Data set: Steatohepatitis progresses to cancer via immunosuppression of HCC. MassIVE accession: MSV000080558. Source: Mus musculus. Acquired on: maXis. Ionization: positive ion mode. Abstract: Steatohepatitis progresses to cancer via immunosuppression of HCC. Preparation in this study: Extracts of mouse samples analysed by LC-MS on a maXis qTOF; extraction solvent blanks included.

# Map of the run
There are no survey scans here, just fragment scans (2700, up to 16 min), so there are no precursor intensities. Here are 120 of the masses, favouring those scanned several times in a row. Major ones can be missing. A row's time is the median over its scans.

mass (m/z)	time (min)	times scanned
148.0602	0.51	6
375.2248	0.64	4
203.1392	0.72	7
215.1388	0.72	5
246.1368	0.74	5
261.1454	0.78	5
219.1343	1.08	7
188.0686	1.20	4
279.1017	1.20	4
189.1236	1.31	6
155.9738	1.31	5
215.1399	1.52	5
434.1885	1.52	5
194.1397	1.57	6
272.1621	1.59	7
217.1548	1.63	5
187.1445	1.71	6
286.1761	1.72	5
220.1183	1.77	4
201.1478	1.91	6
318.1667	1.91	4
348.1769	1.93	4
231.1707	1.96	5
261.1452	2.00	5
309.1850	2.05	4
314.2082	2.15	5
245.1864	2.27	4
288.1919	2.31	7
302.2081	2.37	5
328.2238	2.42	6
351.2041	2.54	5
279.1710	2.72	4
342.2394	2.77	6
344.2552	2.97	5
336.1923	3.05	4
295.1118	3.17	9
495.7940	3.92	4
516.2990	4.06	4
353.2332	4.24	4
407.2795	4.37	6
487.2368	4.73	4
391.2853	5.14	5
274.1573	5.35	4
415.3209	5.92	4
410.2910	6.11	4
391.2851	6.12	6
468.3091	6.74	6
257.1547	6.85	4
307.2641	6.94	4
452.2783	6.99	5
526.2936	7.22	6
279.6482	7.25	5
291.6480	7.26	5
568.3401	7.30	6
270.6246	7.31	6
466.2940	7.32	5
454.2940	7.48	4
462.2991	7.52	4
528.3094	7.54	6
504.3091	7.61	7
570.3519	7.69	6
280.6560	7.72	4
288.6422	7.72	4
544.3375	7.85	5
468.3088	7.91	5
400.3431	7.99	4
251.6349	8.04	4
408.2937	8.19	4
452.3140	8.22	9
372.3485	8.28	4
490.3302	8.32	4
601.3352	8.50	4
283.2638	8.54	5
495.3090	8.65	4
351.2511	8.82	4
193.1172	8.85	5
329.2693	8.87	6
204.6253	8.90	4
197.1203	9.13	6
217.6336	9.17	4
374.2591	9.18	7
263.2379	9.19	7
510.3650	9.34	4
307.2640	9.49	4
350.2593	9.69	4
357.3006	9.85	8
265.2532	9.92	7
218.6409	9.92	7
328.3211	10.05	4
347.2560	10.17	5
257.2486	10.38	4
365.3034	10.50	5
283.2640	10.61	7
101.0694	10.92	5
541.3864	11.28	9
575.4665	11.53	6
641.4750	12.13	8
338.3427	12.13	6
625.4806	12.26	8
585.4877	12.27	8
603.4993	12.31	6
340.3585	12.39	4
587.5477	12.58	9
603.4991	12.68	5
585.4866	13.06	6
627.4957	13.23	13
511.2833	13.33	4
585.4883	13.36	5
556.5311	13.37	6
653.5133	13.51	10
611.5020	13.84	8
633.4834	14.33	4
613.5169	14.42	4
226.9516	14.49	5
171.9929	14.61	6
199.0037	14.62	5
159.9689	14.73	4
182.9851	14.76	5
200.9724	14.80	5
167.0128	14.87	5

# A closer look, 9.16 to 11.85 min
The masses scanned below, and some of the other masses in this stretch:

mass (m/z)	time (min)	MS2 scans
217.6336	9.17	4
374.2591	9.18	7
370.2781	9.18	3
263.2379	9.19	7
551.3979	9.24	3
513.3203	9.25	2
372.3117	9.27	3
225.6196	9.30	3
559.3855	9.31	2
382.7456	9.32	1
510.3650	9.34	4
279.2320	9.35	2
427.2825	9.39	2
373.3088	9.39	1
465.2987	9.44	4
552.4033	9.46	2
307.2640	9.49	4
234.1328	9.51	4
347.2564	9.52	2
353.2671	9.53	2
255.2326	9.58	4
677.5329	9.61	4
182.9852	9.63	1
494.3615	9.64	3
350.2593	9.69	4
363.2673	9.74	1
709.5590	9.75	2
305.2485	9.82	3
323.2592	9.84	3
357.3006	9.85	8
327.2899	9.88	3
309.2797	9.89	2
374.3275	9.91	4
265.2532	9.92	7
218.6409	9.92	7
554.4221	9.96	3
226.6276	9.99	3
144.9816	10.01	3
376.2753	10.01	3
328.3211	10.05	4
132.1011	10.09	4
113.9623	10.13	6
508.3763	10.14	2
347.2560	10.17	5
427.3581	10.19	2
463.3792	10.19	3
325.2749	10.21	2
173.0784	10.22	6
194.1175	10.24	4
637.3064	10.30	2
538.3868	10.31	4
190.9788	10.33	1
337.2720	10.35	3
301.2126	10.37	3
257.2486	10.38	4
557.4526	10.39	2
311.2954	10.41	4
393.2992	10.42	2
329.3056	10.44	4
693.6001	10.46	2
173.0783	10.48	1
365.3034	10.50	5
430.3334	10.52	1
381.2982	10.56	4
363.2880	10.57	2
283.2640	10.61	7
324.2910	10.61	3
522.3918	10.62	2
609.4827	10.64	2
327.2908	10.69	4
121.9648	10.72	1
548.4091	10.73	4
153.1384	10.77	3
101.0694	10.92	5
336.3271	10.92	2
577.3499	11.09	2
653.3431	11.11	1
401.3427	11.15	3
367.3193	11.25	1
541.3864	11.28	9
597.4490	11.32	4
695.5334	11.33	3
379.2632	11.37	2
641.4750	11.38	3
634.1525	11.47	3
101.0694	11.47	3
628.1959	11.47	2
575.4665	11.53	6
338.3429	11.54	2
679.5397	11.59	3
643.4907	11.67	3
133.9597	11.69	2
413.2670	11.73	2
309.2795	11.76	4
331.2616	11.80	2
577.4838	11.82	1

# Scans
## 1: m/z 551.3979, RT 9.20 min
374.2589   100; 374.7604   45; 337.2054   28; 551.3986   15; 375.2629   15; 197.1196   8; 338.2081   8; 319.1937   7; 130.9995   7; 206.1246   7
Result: Ion formula probably C31H56N2O4P+. This ion alone may not settle the call. (p = 0.85)

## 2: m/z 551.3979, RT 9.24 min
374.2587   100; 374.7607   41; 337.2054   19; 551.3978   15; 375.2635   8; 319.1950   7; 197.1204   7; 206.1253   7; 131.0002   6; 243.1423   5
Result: Ion formula probably C31H56N2O4P+. This ion alone may not settle the call. (p = 0.87)

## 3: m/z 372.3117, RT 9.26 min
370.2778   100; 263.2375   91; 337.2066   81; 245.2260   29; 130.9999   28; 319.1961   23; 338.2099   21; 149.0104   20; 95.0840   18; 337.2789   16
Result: The ion is C21H42NO4+. A better scan would help confirm this. Much of the strong signal is not assigned to this ion.

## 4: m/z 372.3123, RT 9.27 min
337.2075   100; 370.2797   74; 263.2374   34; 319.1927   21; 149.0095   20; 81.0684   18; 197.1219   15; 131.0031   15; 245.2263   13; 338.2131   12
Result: The ion is C21H42NO4+. A better scan would help confirm this. Much of the strong signal is not assigned to this ion.

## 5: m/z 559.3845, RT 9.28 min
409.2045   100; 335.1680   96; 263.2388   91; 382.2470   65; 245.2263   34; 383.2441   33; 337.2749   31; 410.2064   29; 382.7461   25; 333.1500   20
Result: Unknown.

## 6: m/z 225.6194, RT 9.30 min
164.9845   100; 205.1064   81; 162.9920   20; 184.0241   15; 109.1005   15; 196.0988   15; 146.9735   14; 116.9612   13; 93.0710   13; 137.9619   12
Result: Unassigned.

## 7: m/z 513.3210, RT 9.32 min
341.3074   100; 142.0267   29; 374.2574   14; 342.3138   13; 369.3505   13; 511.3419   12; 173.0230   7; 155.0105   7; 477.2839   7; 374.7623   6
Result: Ion formula probably C24H50O9P+.

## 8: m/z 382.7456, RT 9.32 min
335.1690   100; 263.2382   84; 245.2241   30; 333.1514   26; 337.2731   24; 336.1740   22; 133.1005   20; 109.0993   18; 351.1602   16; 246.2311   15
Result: Small ions: 133.1005 C10H13+.

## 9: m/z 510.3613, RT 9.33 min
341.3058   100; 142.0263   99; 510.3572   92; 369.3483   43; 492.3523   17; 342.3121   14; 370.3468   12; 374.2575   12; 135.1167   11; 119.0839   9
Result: Ion formula probably C29H52NO4S+. A better scan would help confirm this. (p = 0.79).
Peak assignments: 135.1167 C10H15+ | 142.0263 C6H6O4+• | 341.3058 C24H39N+• | 370.3468 C26H44N+ | 510.3572 precursor

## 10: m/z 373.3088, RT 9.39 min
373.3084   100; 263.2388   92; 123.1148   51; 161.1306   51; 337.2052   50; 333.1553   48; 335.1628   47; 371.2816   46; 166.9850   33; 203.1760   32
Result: No annotation.

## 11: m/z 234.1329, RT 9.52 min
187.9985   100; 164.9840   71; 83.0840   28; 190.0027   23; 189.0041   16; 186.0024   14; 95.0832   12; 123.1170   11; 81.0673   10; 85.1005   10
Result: Small ions: 123.1170 C9H15+, 85.1005 C6H13+.

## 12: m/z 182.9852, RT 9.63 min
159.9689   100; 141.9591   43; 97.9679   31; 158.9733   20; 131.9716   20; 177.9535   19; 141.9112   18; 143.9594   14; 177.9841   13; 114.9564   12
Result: Reads as inorganic or metal-containing ion. (p = 0.80)

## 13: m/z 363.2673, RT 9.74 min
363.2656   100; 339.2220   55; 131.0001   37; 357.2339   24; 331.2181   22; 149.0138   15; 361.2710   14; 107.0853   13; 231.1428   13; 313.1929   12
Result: Small ions: 107.0853 C8H11+.

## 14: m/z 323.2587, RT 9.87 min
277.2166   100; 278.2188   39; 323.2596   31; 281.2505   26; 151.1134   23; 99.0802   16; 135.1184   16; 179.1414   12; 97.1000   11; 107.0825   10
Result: The ion is C20H35O3+.

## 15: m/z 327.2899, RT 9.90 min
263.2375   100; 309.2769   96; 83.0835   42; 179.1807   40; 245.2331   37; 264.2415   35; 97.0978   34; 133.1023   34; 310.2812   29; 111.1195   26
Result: The ion is C20H39O3+. Much of the strong signal is not assigned to this ion.

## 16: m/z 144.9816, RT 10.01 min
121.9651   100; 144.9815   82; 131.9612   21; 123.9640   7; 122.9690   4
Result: Reads as inorganic or metal-containing ion. (p = 0.80)

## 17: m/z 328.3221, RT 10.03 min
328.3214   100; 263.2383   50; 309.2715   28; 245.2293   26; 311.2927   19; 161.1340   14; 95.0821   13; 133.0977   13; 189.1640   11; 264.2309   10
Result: Ion formula probably C20H42NO2+. Much of the strong signal is not assigned to this ion.

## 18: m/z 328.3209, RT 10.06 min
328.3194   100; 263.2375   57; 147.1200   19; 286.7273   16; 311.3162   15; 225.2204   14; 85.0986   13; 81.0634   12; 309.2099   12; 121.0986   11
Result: Ion formula probably C20H42NO2+. Much of the strong signal is not assigned to this ion.

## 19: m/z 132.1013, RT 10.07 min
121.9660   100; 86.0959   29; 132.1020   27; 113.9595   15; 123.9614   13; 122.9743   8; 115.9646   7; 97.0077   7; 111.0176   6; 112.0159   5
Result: Losses from the precursor: CH2O2 to 86.0959. Small ions: 86.0959 C5H12N+.

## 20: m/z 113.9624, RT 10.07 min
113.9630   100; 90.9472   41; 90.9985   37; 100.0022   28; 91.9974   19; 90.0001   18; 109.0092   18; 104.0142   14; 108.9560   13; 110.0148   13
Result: Not annotated.

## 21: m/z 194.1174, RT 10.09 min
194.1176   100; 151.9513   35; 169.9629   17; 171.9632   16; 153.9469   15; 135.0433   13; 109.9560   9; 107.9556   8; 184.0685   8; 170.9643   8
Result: Ion formula probably C11H16NO2+. A better scan would help confirm this.

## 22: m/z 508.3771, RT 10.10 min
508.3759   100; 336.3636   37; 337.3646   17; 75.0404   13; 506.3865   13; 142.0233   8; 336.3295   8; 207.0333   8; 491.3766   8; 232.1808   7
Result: Ion formula probably C26H55NO6P+.

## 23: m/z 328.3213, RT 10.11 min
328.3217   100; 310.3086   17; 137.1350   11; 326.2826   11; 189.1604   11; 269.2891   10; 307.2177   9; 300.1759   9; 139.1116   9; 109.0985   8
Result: The ion is C20H42NO2+.

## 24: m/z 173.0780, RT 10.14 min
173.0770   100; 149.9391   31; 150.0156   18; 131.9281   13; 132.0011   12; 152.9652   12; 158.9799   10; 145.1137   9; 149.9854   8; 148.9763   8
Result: Reads as inorganic or metal-containing ion. A better scan would help confirm this. (p = 0.69)

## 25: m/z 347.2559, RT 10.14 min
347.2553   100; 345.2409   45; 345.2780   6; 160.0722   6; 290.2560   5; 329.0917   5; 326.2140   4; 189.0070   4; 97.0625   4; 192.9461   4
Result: Ion formula probably C20H36NaO3+. A better scan would help confirm this.

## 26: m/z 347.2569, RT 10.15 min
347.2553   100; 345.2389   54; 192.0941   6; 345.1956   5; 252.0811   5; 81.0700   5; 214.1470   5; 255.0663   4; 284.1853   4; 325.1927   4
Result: Ion formula probably C20H36NaO3+. A better scan would help confirm this.

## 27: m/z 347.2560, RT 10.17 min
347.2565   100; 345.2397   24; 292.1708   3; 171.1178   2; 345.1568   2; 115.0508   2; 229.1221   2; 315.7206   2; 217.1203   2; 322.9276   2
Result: Ion formula probably C20H36NaO3+. A better scan would help confirm this.

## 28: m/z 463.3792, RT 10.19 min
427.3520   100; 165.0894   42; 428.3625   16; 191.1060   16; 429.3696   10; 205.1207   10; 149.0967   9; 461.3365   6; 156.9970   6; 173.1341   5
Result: The ion is C29H51O4+. A better scan would help confirm this.

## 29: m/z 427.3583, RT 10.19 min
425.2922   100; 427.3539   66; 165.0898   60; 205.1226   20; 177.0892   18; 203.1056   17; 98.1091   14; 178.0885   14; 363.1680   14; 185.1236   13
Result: The ion is C29H47O2+. A better scan would help confirm this.

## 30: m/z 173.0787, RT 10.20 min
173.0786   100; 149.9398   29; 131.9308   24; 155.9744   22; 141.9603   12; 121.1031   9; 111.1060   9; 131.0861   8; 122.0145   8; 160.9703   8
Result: Reads as inorganic or metal-containing ion. A better scan would help confirm this. (p = 0.78)

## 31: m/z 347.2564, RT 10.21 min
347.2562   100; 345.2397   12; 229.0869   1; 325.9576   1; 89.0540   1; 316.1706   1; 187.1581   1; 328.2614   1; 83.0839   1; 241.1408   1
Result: Ion formula probably C20H36NaO3+. This ion alone may not settle the call.

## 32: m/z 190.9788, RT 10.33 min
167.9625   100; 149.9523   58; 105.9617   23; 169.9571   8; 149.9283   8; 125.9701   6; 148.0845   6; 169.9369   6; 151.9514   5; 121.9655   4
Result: Reads as inorganic or metal-containing ion. (p = 0.80)

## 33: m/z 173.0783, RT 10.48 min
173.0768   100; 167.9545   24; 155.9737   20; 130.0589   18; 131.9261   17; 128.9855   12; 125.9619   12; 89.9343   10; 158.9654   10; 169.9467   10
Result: Reads as inorganic or metal-containing ion. A better scan would help confirm this. (p = 0.72)

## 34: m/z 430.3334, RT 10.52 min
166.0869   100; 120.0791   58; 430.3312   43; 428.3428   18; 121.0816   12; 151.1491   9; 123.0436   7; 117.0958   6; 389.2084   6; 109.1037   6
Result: Ion formula probably C27H44NO3+.

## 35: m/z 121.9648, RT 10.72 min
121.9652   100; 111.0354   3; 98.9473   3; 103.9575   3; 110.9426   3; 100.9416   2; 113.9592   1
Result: Reads as inorganic or metal-containing ion. (p = 0.65)

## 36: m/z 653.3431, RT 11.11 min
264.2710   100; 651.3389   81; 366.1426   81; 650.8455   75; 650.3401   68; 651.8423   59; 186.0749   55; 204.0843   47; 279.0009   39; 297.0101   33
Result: No confident match or formula.

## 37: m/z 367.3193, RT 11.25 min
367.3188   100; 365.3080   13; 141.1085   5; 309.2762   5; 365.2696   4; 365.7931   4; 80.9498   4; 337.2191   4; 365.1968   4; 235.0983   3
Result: Ion formula probably C21H44NaO3+. A better scan would help confirm this.

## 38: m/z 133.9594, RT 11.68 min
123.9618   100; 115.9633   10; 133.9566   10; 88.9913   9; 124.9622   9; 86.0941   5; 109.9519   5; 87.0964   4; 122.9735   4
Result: Reads as inorganic or metal-containing ion. A better scan would help confirm this. (p = 0.78)

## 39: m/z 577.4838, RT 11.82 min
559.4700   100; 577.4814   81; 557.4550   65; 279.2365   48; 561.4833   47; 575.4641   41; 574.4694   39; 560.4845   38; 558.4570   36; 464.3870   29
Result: Ion formula probably C36H65O5+.

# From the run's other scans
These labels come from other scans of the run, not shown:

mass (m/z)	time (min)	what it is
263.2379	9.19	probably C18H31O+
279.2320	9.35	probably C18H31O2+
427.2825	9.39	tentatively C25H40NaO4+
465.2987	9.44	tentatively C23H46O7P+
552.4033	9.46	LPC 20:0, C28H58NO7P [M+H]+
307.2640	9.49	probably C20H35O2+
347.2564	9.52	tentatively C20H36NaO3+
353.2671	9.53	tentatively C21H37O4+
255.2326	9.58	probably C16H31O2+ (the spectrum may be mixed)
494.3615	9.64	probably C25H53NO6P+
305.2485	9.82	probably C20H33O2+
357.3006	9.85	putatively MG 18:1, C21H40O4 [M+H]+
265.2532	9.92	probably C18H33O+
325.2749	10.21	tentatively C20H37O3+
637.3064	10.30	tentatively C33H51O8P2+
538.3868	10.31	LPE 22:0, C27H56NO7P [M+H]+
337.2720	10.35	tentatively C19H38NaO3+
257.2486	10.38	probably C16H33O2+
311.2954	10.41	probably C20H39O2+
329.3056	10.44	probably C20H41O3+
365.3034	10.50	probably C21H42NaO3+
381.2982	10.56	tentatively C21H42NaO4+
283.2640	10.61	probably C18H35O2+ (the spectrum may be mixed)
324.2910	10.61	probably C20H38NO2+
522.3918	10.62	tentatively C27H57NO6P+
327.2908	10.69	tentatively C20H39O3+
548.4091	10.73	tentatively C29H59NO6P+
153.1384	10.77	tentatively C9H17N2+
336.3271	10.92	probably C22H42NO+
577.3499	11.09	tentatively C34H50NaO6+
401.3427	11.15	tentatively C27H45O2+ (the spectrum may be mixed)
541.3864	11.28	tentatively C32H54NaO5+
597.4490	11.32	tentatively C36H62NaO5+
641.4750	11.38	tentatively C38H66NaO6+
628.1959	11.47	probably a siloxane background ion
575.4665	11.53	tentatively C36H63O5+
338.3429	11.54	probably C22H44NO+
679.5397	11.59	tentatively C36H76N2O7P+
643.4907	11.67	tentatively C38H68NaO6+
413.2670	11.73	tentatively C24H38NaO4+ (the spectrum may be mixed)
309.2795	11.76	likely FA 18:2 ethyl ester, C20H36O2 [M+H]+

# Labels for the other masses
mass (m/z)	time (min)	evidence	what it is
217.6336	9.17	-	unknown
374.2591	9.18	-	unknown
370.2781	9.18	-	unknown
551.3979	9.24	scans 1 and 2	tentatively C31H56N2O4P+
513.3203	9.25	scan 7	tentatively C24H50O9P+
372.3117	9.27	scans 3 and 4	probably C21H42NO4+ (the spectrum may be mixed)
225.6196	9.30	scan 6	unknown
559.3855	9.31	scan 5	unknown
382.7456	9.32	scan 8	unknown
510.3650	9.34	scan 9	tentatively C29H52NO4S+
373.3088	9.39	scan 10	unknown
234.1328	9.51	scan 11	unknown
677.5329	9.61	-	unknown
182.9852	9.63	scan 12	probably an inorganic or metal-containing ion
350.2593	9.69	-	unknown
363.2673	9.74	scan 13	unknown
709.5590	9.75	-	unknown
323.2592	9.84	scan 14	probably C20H35O3+
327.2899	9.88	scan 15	probably C20H39O3+ (the spectrum may be mixed)
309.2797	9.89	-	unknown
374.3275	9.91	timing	probably [M+NH4]+ of the molecule that gives 357.3006 (putatively MG 18:1)
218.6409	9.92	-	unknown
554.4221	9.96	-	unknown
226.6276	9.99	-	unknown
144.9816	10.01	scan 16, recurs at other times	probably an inorganic or metal-containing ion (perhaps background, or a peak's tail)
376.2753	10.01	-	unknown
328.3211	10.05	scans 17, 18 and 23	tentatively C20H42NO2+ (the spectrum may be mixed)
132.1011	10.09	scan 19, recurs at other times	unknown (perhaps background, or a peak's tail)
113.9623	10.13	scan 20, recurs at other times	unknown (perhaps background, or a peak's tail)
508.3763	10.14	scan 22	tentatively C26H55NO6P+
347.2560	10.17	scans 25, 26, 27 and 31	tentatively C20H36NaO3+
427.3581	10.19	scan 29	probably C29H47O2+
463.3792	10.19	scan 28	probably C29H51O4+
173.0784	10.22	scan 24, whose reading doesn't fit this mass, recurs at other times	unknown (perhaps background, or a peak's tail)
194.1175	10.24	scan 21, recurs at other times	tentatively C11H16NO2+ (perhaps background, or a peak's tail)
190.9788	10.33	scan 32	probably an inorganic or metal-containing ion
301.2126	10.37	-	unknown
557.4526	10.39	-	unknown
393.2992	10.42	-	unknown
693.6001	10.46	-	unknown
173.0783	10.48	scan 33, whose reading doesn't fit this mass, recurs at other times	unknown (perhaps background, or a peak's tail)
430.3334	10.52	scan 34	tentatively C27H44NO3+
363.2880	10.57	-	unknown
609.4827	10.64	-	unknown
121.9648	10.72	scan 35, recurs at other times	probably an inorganic or metal-containing ion (perhaps background, or a peak's tail)
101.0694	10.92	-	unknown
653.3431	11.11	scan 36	unknown
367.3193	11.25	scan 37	tentatively C21H44NaO3+
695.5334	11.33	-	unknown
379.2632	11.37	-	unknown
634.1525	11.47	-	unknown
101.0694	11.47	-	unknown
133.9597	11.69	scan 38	probably an inorganic or metal-containing ion
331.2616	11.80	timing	probably [M+Na]+ of the molecule that gives 309.2795 (likely FA 18:2 ethyl ester)
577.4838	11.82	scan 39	tentatively C36H65O5+

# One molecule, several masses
- At 9.85 min, 2 masses probably come from one molecule, putatively MG 18:1 (C21H40O4): 357.3006 [M+H]+ and 374.3275 [M+NH4]+.
- At 11.76 min, 2 masses probably come from one molecule, likely FA 18:2 ethyl ester (C20H36O2): 309.2795 [M+H]+ and 331.2616 [M+Na]+.